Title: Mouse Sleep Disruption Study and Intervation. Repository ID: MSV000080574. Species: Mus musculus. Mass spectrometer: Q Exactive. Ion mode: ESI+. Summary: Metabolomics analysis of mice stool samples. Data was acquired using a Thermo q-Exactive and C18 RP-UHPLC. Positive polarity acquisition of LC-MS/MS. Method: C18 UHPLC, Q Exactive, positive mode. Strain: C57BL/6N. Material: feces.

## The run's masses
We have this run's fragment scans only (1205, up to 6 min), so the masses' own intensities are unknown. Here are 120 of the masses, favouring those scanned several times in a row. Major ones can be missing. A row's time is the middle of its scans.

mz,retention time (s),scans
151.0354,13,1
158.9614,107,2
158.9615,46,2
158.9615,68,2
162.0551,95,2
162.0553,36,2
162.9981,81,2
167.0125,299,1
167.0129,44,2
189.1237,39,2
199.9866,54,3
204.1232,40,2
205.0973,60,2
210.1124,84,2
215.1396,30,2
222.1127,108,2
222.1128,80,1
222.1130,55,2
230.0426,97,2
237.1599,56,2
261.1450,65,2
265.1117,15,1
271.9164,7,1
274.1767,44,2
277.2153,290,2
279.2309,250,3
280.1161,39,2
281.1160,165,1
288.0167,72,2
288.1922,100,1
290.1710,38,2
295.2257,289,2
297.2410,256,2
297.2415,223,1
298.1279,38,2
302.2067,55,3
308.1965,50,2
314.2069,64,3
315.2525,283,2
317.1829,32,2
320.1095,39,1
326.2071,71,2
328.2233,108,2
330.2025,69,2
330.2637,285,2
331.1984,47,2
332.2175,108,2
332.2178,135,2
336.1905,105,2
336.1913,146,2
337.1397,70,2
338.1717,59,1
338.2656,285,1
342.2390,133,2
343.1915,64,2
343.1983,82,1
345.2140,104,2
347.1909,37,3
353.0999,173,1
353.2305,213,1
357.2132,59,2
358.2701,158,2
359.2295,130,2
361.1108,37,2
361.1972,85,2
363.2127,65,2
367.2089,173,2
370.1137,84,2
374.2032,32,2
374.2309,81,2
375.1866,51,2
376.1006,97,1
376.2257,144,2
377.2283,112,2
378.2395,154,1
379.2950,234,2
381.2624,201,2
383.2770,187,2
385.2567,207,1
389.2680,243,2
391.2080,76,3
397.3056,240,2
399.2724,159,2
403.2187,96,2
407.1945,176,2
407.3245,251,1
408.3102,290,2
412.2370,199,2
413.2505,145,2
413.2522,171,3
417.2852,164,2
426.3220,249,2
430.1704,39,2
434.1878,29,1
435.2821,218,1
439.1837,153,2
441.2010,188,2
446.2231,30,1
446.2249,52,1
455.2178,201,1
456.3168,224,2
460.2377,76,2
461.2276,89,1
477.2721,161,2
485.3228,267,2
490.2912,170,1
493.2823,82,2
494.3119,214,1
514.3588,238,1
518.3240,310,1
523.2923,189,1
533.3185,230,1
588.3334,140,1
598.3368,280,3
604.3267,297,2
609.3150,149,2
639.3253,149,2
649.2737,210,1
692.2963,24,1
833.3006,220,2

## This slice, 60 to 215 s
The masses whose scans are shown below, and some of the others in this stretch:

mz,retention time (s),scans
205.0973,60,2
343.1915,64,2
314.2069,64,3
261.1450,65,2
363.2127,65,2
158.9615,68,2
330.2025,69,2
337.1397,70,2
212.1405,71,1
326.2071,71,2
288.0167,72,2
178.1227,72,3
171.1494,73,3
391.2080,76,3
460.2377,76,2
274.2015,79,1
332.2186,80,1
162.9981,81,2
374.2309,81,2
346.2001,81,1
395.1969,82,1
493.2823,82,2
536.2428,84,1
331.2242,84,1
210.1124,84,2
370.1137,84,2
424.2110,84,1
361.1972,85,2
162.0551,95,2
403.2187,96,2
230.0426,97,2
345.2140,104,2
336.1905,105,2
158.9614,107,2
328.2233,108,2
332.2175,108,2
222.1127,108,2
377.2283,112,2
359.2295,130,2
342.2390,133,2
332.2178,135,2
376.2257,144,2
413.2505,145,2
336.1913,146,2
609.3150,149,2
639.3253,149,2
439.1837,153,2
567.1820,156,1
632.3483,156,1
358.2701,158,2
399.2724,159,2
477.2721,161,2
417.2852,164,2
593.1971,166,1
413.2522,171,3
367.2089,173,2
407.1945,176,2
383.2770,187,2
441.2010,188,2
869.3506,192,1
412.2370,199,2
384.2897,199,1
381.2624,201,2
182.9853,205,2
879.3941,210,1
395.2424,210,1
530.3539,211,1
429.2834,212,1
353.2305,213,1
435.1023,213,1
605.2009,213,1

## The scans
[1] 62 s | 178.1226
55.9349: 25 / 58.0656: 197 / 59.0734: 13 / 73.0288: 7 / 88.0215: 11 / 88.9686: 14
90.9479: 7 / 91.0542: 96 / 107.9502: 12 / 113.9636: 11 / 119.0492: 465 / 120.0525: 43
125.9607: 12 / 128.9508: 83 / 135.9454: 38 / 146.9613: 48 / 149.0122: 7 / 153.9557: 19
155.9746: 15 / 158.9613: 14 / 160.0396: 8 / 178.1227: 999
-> [M]+ of C11H16NO; a weak lead is trimethyl(phenacyl)azanium, C[N+](C)(C)CC(=O)c1ccccc1 or something close to it. Estimated probability 0.51.
Peaks:
- m/z 58.0656 C3H8N+ loss of C8H8O
- m/z 91.0542 C7H7+ loss of C4H9NO
- m/z 119.0492 C8H7O+ loss of C3H9N
- m/z 178.1227 C11H16NO+ precursor
Possible structures for C11H16NO [M]+ (probability):
- trimethyl(phenacyl)azanium, C[N+](C)(C)CC(=O)c1ccccc1 (0.44)
- none of these (0.56)

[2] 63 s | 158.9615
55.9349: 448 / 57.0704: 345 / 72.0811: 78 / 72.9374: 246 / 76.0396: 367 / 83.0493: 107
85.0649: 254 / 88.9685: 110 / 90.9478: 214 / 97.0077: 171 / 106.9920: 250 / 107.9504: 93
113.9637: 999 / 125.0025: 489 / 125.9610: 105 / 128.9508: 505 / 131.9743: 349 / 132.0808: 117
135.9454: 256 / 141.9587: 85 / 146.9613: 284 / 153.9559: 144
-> Reads as salt cluster ion. Estimated probability 0.80.

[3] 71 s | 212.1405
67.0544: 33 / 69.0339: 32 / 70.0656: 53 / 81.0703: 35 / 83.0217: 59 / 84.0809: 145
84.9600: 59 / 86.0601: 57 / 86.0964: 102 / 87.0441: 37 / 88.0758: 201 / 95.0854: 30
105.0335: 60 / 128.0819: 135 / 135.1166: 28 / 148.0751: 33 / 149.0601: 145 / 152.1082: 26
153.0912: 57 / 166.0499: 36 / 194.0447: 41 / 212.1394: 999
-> Small ions: 135.1166 C10H15+, 95.0854 C7H11+, 88.0758 C4H10NO+, 87.0441 C4H7O2+, 86.0964 C5H12N+, 86.0601 C4H8NO+, 84.0809 C5H10N+, 81.0703 C6H9+, 70.0656 C4H8N+, 69.0339 C4H5O+, 67.0544 C5H7+. Often a marker: 86.0964 (leucine or isoleucine immonium), 84.0809 (lysine or pipecolate immonium), 70.0656 (proline immonium); isomers are possible. Ranked ion formulas (unconfirmed): C8H23NO3P+, score 0.12. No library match.

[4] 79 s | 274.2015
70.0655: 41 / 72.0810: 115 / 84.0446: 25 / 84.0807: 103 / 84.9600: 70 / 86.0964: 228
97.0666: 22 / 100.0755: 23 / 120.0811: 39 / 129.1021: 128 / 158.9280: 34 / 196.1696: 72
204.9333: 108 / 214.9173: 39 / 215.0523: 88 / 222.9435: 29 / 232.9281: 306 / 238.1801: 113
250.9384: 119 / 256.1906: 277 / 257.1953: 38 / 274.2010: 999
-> Likely formula C14H27NO4 ([M+H]+, ion C14H28NO4+). Estimated probability 0.85.
Peaks:
- m/z 70.0655 C4H8N+
- m/z 72.0810 C4H10N+
- m/z 84.0446 C4H6NO+ loss of C10H22O3
- m/z 84.0807 C5H10N+ loss of C9H18O4
- m/z 86.0964 C5H12N+ loss of C9H16O4
- m/z 100.0755 C5H10NO+ loss of C9H18O3
- m/z 120.0811 C8H10N+
- m/z 196.1696 C12H22NO+ loss of C2H6O3
- m/z 238.1801 C14H24NO2+ loss of 2 H2O
- m/z 256.1906 C14H26NO3+ loss of H2O
- m/z 274.2010 C14H28NO4+ precursor

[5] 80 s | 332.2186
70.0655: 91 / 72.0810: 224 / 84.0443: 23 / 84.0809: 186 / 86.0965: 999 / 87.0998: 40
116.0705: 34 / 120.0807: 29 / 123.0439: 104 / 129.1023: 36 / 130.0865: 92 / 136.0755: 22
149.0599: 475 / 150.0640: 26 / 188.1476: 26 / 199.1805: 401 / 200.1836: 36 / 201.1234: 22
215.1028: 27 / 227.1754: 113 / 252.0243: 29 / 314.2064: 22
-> Likely formula C15H29N3O5 ([M+H]+, ion C15H30N3O5+). Estimated probability 0.94.
Peaks:
- m/z 70.0655 C4H8N+
- m/z 72.0810 C4H10N+
- m/z 84.0809 C5H10N+
- m/z 86.0965 C5H12N+
- m/z 123.0439 C7H7O2+
- m/z 130.0865 C6H12NO2+
- m/z 149.0599 C9H9O2+
- m/z 199.1805 C11H23N2O+ loss of C4H7NO4
- m/z 227.1754 C12H23N2O2+ loss of C3H7NO3
Possible structures for C15H29N3O5 [M+H]+ (probability):
- Leu-Leu-Ser, CC(C)CC(N)C(=O)NC(CC(C)C)C(=O)NC(CO)C(=O)O (0.15)
- Ile-Leu-Ser, CCC(C)C(N)C(=O)NC(CC(C)C)C(=O)NC(CO)C(=O)O (0.07)
- Leu-Ile-Ser, CCC(C)C(NC(=O)C(N)CC(C)C)C(=O)NC(CO)C(=O)O (0.06)
- none of these (0.72)

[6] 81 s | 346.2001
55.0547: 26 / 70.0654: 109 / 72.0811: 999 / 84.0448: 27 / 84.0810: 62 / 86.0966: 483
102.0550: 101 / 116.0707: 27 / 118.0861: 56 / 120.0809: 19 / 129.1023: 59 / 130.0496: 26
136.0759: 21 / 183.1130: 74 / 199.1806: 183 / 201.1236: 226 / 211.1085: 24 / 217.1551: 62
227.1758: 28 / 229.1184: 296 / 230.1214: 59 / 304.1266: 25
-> Small ions: 118.0861 C5H12NO2+, 102.0550 C4H8NO2+, 86.0966 C5H12N+, 84.0810 C5H10N+, 72.0811 C4H10N+, 70.0654 C4H8N+. Often a marker: 86.0966 (leucine or isoleucine immonium); isomers are possible. No confident formula. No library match.

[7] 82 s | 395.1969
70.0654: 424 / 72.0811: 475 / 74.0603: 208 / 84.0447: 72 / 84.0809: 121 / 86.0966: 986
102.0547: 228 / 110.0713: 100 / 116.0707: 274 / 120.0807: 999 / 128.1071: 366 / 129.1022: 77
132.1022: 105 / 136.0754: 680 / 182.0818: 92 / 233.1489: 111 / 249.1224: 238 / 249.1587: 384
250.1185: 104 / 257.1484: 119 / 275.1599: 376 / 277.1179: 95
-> Small ions: 132.1022 C6H14NO2+, 120.0807 C8H10N+, 116.0707 C5H10NO2+, 102.0547 C4H8NO2+, 86.0966 C5H12N+, 84.0809 C5H10N+, 84.0447 C4H6NO+, 74.0603 C3H8NO+, 72.0811 C4H10N+, 70.0654 C4H8N+. Often a marker: 120.0807 (phenylalanine immonium), 86.0966 (leucine or isoleucine immonium), 70.0654 (proline immonium); isomers are possible. Ranked ion formulas (unconfirmed): C23H27N2O4+, score 0.26. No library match.

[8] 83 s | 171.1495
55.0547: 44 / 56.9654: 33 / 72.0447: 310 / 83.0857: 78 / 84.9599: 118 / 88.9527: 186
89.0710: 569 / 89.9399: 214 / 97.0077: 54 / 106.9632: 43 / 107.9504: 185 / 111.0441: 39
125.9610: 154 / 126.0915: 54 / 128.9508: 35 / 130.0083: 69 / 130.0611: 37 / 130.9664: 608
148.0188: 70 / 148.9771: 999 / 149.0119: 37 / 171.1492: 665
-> Best ion formula, uncertain: C9H19N2O+. Some main peaks are unassigned, so the spectrum may be mixed.

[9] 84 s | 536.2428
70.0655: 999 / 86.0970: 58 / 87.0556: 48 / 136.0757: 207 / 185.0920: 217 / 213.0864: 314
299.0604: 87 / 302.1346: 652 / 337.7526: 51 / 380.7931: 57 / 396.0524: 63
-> Small ions: 86.0970 C5H12N+, 70.0655 C4H8N+. Often a marker: 70.0655 (proline immonium); isomers are possible. No confident formula. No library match.

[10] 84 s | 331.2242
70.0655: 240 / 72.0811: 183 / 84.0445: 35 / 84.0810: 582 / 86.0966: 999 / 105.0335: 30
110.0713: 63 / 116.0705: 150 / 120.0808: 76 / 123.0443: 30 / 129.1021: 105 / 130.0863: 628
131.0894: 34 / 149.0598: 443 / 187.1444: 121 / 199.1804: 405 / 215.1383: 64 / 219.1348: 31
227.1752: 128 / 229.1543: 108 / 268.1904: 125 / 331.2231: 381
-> Likely formula C16H30N2O5 ([M+H]+, ion C16H31N2O5+). Estimated probability 0.74.
Peaks:
- m/z 70.0655 C4H8N+
- m/z 72.0811 C4H10N+
- m/z 84.0810 C5H10N+
- m/z 86.0966 C5H12N+
- m/z 116.0705 C5H10NO2+
- m/z 120.0808 C8H10N+
- m/z 129.1021 C6H13N2O+
- m/z 130.0863 C6H12NO2+
- m/z 149.0598 C9H9O2+
- m/z 187.1444 C9H19N2O2+ loss of C7H12O3
- m/z 199.1804 C11H23N2O+ loss of C5H8O4
- m/z 215.1383 C10H19N2O3+ loss of C6H12O2
- m/z 227.1752 C12H23N2O2+ loss of C4H8O3
- m/z 229.1543 C11H21N2O3+ loss of C5H10O2
- m/z 268.1904 C15H26NO3+ loss of CH5NO2
- m/z 331.2231 C16H31N2O5+ precursor

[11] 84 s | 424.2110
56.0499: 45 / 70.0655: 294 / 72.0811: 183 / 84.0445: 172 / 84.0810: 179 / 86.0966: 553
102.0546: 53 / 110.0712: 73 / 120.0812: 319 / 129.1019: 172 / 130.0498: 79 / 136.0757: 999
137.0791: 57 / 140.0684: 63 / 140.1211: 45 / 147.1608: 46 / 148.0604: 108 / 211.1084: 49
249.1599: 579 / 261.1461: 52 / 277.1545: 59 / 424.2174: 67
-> [M+H]+ of C20H29N3O7; a weak lead is Tyr-Leu-Glu, CC(C)CC(NC(=O)C(N)Cc1ccc(O)cc1)C(=O)NC(CCC(=O)O)C(=O)O or something close to it. Estimated probability 0.52. Class: Polypeptides.
Peaks:
- m/z 56.0499 C3H6N+
- m/z 70.0655 C4H8N+
- m/z 72.0811 C4H10N+
- m/z 84.0445 C4H6NO+
- m/z 84.0810 C5H10N+
- m/z 86.0966 C5H12N+
- m/z 102.0546 C4H8NO2+
- m/z 110.0712 C5H8N3+
- m/z 120.0812 C8H10N+
- m/z 129.1019 C6H13N2O+
- m/z 130.0498 C5H8NO3+
- m/z 136.0757 C8H10NO+
- m/z 148.0604 C5H10NO4+
- m/z 211.1084 C10H15N2O3+
- m/z 249.1599 C14H21N2O2+ loss of C6H9NO5
- m/z 261.1461 C11H21N2O5+ loss of C9H9NO2
- m/z 277.1545 C15H21N2O3+ loss of C5H9NO4
Possible structures for C20H29N3O7 [M+H]+ (probability):
- Tyr-Leu-Glu, CC(C)CC(NC(=O)C(N)Cc1ccc(O)cc1)C(=O)NC(CCC(=O)O)C(=O)O (0.10)
- Leu-Tyr-Glu, CC(C)CC(N)C(=O)NC(Cc1ccc(O)cc1)C(=O)NC(CCC(=O)O)C(=O)O (0.04)
- Tyr-Ile-Glu, CCC(C)C(NC(=O)C(N)Cc1ccc(O)cc1)C(=O)NC(CCC(=O)O)C(=O)O (0.04)
- none of these (0.82)

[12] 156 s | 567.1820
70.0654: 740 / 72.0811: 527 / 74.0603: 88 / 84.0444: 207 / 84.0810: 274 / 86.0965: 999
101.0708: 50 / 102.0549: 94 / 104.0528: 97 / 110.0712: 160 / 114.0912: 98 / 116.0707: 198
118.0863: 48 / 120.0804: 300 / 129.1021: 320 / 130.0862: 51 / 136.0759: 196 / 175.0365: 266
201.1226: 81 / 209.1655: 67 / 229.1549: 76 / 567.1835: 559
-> Small ions: 136.0759 C8H10NO+, 120.0804 C8H10N+, 116.0707 C5H10NO2+, 102.0549 C4H8NO2+, 101.0708 C4H9N2O+, 86.0965 C5H12N+, 84.0810 C5H10N+, 84.0444 C4H6NO+, 74.0603 C3H8NO+, 72.0811 C4H10N+, 70.0654 C4H8N+. Often a marker: 136.0759 (tyrosine immonium), 120.0804 (phenylalanine immonium), 86.0965 (leucine or isoleucine immonium); isomers are possible. No confident formula. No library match.

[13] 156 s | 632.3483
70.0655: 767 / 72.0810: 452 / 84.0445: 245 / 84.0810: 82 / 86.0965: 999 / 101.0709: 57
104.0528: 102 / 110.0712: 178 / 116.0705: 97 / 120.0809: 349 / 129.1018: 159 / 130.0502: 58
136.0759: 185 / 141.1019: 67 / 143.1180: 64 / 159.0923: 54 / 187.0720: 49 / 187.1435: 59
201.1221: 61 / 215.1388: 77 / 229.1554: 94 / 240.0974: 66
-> Small ions: 130.0502 C5H8NO3+, 120.0809 C8H10N+, 116.0705 C5H10NO2+, 101.0709 C4H9N2O+, 86.0965 C5H12N+, 84.0810 C5H10N+, 84.0445 C4H6NO+, 72.0810 C4H10N+, 70.0655 C4H8N+. Often a marker: 120.0809 (phenylalanine immonium), 86.0965 (leucine or isoleucine immonium), 84.0445 (glutamate or glutamine fragment); isomers are possible. No confident formula. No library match.

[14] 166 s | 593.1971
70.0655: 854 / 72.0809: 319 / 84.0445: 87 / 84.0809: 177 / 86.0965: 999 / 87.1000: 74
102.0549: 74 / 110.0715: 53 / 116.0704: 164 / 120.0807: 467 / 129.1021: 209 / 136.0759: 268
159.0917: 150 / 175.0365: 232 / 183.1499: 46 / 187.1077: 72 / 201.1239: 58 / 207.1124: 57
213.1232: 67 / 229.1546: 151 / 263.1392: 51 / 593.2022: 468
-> Small ions: 159.0917 C10H11N2+, 120.0807 C8H10N+, 116.0704 C5H10NO2+, 102.0549 C4H8NO2+, 86.0965 C5H12N+, 84.0809 C5H10N+, 84.0445 C4H6NO+, 72.0809 C4H10N+, 70.0655 C4H8N+. Often a marker: 159.0917 (tryptophan immonium), 120.0807 (phenylalanine immonium), 86.0965 (leucine or isoleucine immonium); isomers are possible. No confident formula. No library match.

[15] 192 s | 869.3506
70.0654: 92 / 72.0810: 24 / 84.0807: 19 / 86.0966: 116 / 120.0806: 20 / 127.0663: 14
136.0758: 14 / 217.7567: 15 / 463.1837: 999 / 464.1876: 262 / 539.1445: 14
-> Small ions: 86.0966 C5H12N+, 70.0654 C4H8N+. No confident formula. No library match.

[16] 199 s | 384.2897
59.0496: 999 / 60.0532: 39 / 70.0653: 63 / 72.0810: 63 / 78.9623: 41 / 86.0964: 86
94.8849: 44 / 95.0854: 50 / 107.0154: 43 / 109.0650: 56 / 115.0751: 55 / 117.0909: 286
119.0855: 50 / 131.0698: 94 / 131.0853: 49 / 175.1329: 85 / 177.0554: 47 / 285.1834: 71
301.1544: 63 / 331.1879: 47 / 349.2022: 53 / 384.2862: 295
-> Small ions: 95.0854 C7H11+, 86.0964 C5H12N+, 72.0810 C4H10N+, 70.0653 C4H8N+, 59.0496 C3H7O+. Ranked ion formulas (unconfirmed): C25H38NO2+, score 0.47. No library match.

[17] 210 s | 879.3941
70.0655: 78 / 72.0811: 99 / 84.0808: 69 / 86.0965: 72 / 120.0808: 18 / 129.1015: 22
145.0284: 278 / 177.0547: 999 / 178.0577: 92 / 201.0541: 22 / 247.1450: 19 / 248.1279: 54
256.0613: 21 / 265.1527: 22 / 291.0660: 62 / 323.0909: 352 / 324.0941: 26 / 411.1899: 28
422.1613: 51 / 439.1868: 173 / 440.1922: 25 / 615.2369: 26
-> Small ions: 86.0965 C5H12N+, 84.0808 C5H10N+, 72.0811 C4H10N+, 70.0655 C4H8N+. No confident formula. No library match.

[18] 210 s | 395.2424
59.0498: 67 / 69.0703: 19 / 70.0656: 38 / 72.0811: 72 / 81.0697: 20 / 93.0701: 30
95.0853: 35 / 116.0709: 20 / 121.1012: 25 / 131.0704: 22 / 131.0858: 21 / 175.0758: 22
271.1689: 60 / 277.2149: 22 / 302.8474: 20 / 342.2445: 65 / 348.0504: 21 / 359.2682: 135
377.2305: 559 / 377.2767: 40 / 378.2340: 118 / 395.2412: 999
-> Best ion formula, uncertain: C20H36NaO6+. A better scan would help confirm this. Estimated probability 0.73.
Peaks:
- m/z 59.0498 C3H7O+
- m/z 93.0701 C7H9+
- m/z 95.0853 C7H11+
- m/z 121.1012 C9H13+
- m/z 271.1689 C18H23O2+
- m/z 377.2305 C20H34NaO5+ loss of H2O
- m/z 395.2412 C20H36NaO6+ precursor

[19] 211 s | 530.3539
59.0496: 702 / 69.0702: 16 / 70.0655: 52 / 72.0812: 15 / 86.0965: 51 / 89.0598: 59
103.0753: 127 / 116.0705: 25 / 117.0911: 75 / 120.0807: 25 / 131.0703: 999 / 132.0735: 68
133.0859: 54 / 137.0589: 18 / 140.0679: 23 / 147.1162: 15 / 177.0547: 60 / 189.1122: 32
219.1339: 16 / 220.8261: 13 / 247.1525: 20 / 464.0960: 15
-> Best ion formula, uncertain: C24H52NO11+. Estimated probability 0.61.
Peaks:
- m/z 59.0496 C3H7O+
- m/z 89.0598 C4H9O2+
- m/z 103.0753 C5H11O2+
- m/z 117.0911 C6H13O2+
- m/z 131.0703 C6H11O3+
- m/z 133.0859 C6H13O3+
- m/z 177.0547 C10H9O3+

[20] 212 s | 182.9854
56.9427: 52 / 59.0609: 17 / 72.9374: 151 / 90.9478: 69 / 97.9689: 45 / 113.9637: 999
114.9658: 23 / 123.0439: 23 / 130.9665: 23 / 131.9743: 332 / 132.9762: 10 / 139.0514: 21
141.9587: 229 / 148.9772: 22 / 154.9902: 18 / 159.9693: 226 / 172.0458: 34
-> Reads as inorganic or metal-containing ion. Estimated probability 0.80.

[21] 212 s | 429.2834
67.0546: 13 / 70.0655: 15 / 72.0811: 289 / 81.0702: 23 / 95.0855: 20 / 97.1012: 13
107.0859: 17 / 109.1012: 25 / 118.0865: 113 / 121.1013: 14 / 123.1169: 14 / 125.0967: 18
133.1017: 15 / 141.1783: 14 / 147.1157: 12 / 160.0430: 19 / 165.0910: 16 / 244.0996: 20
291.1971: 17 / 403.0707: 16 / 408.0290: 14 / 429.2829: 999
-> Small ions: 133.1017 C10H13+, 125.0967 C8H13O+, 118.0865 C5H12NO2+, 109.1012 C8H13+, 107.0859 C8H11+, 95.0855 C7H11+, 81.0702 C6H9+, 72.0811 C4H10N+, 70.0655 C4H8N+. No confident formula. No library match.

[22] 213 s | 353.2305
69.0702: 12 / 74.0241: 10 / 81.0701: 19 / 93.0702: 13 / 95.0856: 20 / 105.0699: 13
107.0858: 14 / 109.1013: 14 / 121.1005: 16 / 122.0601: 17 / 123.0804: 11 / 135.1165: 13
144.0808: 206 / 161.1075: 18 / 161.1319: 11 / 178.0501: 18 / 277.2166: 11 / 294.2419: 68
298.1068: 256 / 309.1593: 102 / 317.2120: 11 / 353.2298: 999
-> Best ion formula, uncertain: C18H34NaO5+.

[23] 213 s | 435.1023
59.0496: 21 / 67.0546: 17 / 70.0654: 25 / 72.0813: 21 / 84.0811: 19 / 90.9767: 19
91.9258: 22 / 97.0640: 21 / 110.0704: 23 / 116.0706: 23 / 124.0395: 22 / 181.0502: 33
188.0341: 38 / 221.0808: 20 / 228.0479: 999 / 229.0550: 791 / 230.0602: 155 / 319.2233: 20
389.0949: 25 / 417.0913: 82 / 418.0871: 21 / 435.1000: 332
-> Ranked ion formulas (unconfirmed): C19H19N2O10+, score 0.87. The first would be C19H18N2O10 as [M+H]+. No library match.

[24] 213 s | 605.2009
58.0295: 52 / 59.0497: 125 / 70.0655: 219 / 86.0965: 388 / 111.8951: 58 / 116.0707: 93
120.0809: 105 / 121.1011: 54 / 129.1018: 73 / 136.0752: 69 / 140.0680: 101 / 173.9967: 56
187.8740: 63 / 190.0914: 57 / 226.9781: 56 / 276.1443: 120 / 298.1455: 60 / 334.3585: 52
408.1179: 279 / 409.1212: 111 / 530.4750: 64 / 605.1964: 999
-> Small ions: 121.1011 C9H13+, 120.0809 C8H10N+, 116.0707 C5H10NO2+, 86.0965 C5H12N+, 70.0655 C4H8N+, 59.0497 C3H7O+, 58.0295 C2H4NO+. Often a marker: 120.0809 (phenylalanine immonium), 86.0965 (leucine or isoleucine immonium), 70.0655 (proline immonium); isomers are possible. No confident formula. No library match.

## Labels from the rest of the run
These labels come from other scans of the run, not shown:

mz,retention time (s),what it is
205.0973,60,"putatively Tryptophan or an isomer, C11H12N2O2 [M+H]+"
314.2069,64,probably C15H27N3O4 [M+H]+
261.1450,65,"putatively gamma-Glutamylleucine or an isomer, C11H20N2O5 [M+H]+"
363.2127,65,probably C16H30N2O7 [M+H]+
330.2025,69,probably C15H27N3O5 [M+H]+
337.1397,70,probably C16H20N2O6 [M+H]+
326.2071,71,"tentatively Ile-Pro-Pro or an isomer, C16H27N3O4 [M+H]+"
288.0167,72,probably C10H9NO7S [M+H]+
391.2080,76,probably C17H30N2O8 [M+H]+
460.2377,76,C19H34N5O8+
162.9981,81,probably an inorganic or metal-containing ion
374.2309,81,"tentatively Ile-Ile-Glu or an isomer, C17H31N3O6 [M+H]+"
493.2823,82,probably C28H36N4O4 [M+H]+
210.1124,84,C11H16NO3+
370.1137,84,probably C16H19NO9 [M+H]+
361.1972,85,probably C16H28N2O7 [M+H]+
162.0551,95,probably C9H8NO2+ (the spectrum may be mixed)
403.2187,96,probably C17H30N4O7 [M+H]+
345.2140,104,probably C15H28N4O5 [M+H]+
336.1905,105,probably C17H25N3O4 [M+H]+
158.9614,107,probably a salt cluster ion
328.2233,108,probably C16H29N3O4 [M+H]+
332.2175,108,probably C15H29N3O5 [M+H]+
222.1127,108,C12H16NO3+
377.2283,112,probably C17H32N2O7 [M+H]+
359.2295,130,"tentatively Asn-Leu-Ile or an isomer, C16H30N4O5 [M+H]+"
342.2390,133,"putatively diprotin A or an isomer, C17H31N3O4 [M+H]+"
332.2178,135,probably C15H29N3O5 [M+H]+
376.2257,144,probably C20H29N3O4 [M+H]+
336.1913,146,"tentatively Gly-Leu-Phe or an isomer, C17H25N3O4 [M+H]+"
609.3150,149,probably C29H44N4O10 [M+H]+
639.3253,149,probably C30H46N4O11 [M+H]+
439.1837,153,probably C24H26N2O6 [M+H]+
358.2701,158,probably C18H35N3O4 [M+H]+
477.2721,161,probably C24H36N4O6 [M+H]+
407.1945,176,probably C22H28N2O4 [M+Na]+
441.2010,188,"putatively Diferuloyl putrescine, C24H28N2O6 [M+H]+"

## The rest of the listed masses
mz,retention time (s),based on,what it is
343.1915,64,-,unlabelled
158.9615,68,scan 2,probably a salt cluster ion
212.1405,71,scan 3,unlabelled
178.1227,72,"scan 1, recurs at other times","tentatively trimethyl(phenacyl)azanium or an isomer, C11H16NO [M]+ (perhaps background, or a peak's tail)"
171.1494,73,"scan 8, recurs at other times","tentatively C9H19N2O+ (the spectrum may be mixed) (perhaps background, or a peak's tail)"
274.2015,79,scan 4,probably C14H27NO4 [M+H]+
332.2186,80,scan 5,probably C15H29N3O5 [M+H]+
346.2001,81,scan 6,unlabelled
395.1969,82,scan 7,unlabelled
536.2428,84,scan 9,unlabelled
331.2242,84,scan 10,probably C16H30N2O5 [M+H]+
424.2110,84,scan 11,"tentatively Tyr-Leu-Glu or an isomer, C20H29N3O7 [M+H]+"
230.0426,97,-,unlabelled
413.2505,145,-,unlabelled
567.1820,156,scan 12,unlabelled
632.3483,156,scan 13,unlabelled
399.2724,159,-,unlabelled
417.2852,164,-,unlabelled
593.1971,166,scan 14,unlabelled
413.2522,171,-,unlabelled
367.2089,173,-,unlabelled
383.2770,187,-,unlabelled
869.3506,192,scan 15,unlabelled
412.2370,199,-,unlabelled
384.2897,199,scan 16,unlabelled
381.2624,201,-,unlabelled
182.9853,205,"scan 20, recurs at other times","probably an inorganic or metal-containing ion (perhaps background, or a peak's tail)"
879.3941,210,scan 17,unlabelled
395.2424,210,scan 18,tentatively C20H36NaO6+
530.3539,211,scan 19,tentatively C24H52NO11+
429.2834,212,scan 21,unlabelled
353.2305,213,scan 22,tentatively C18H34NaO5+
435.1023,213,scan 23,unlabelled
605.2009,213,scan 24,unlabelled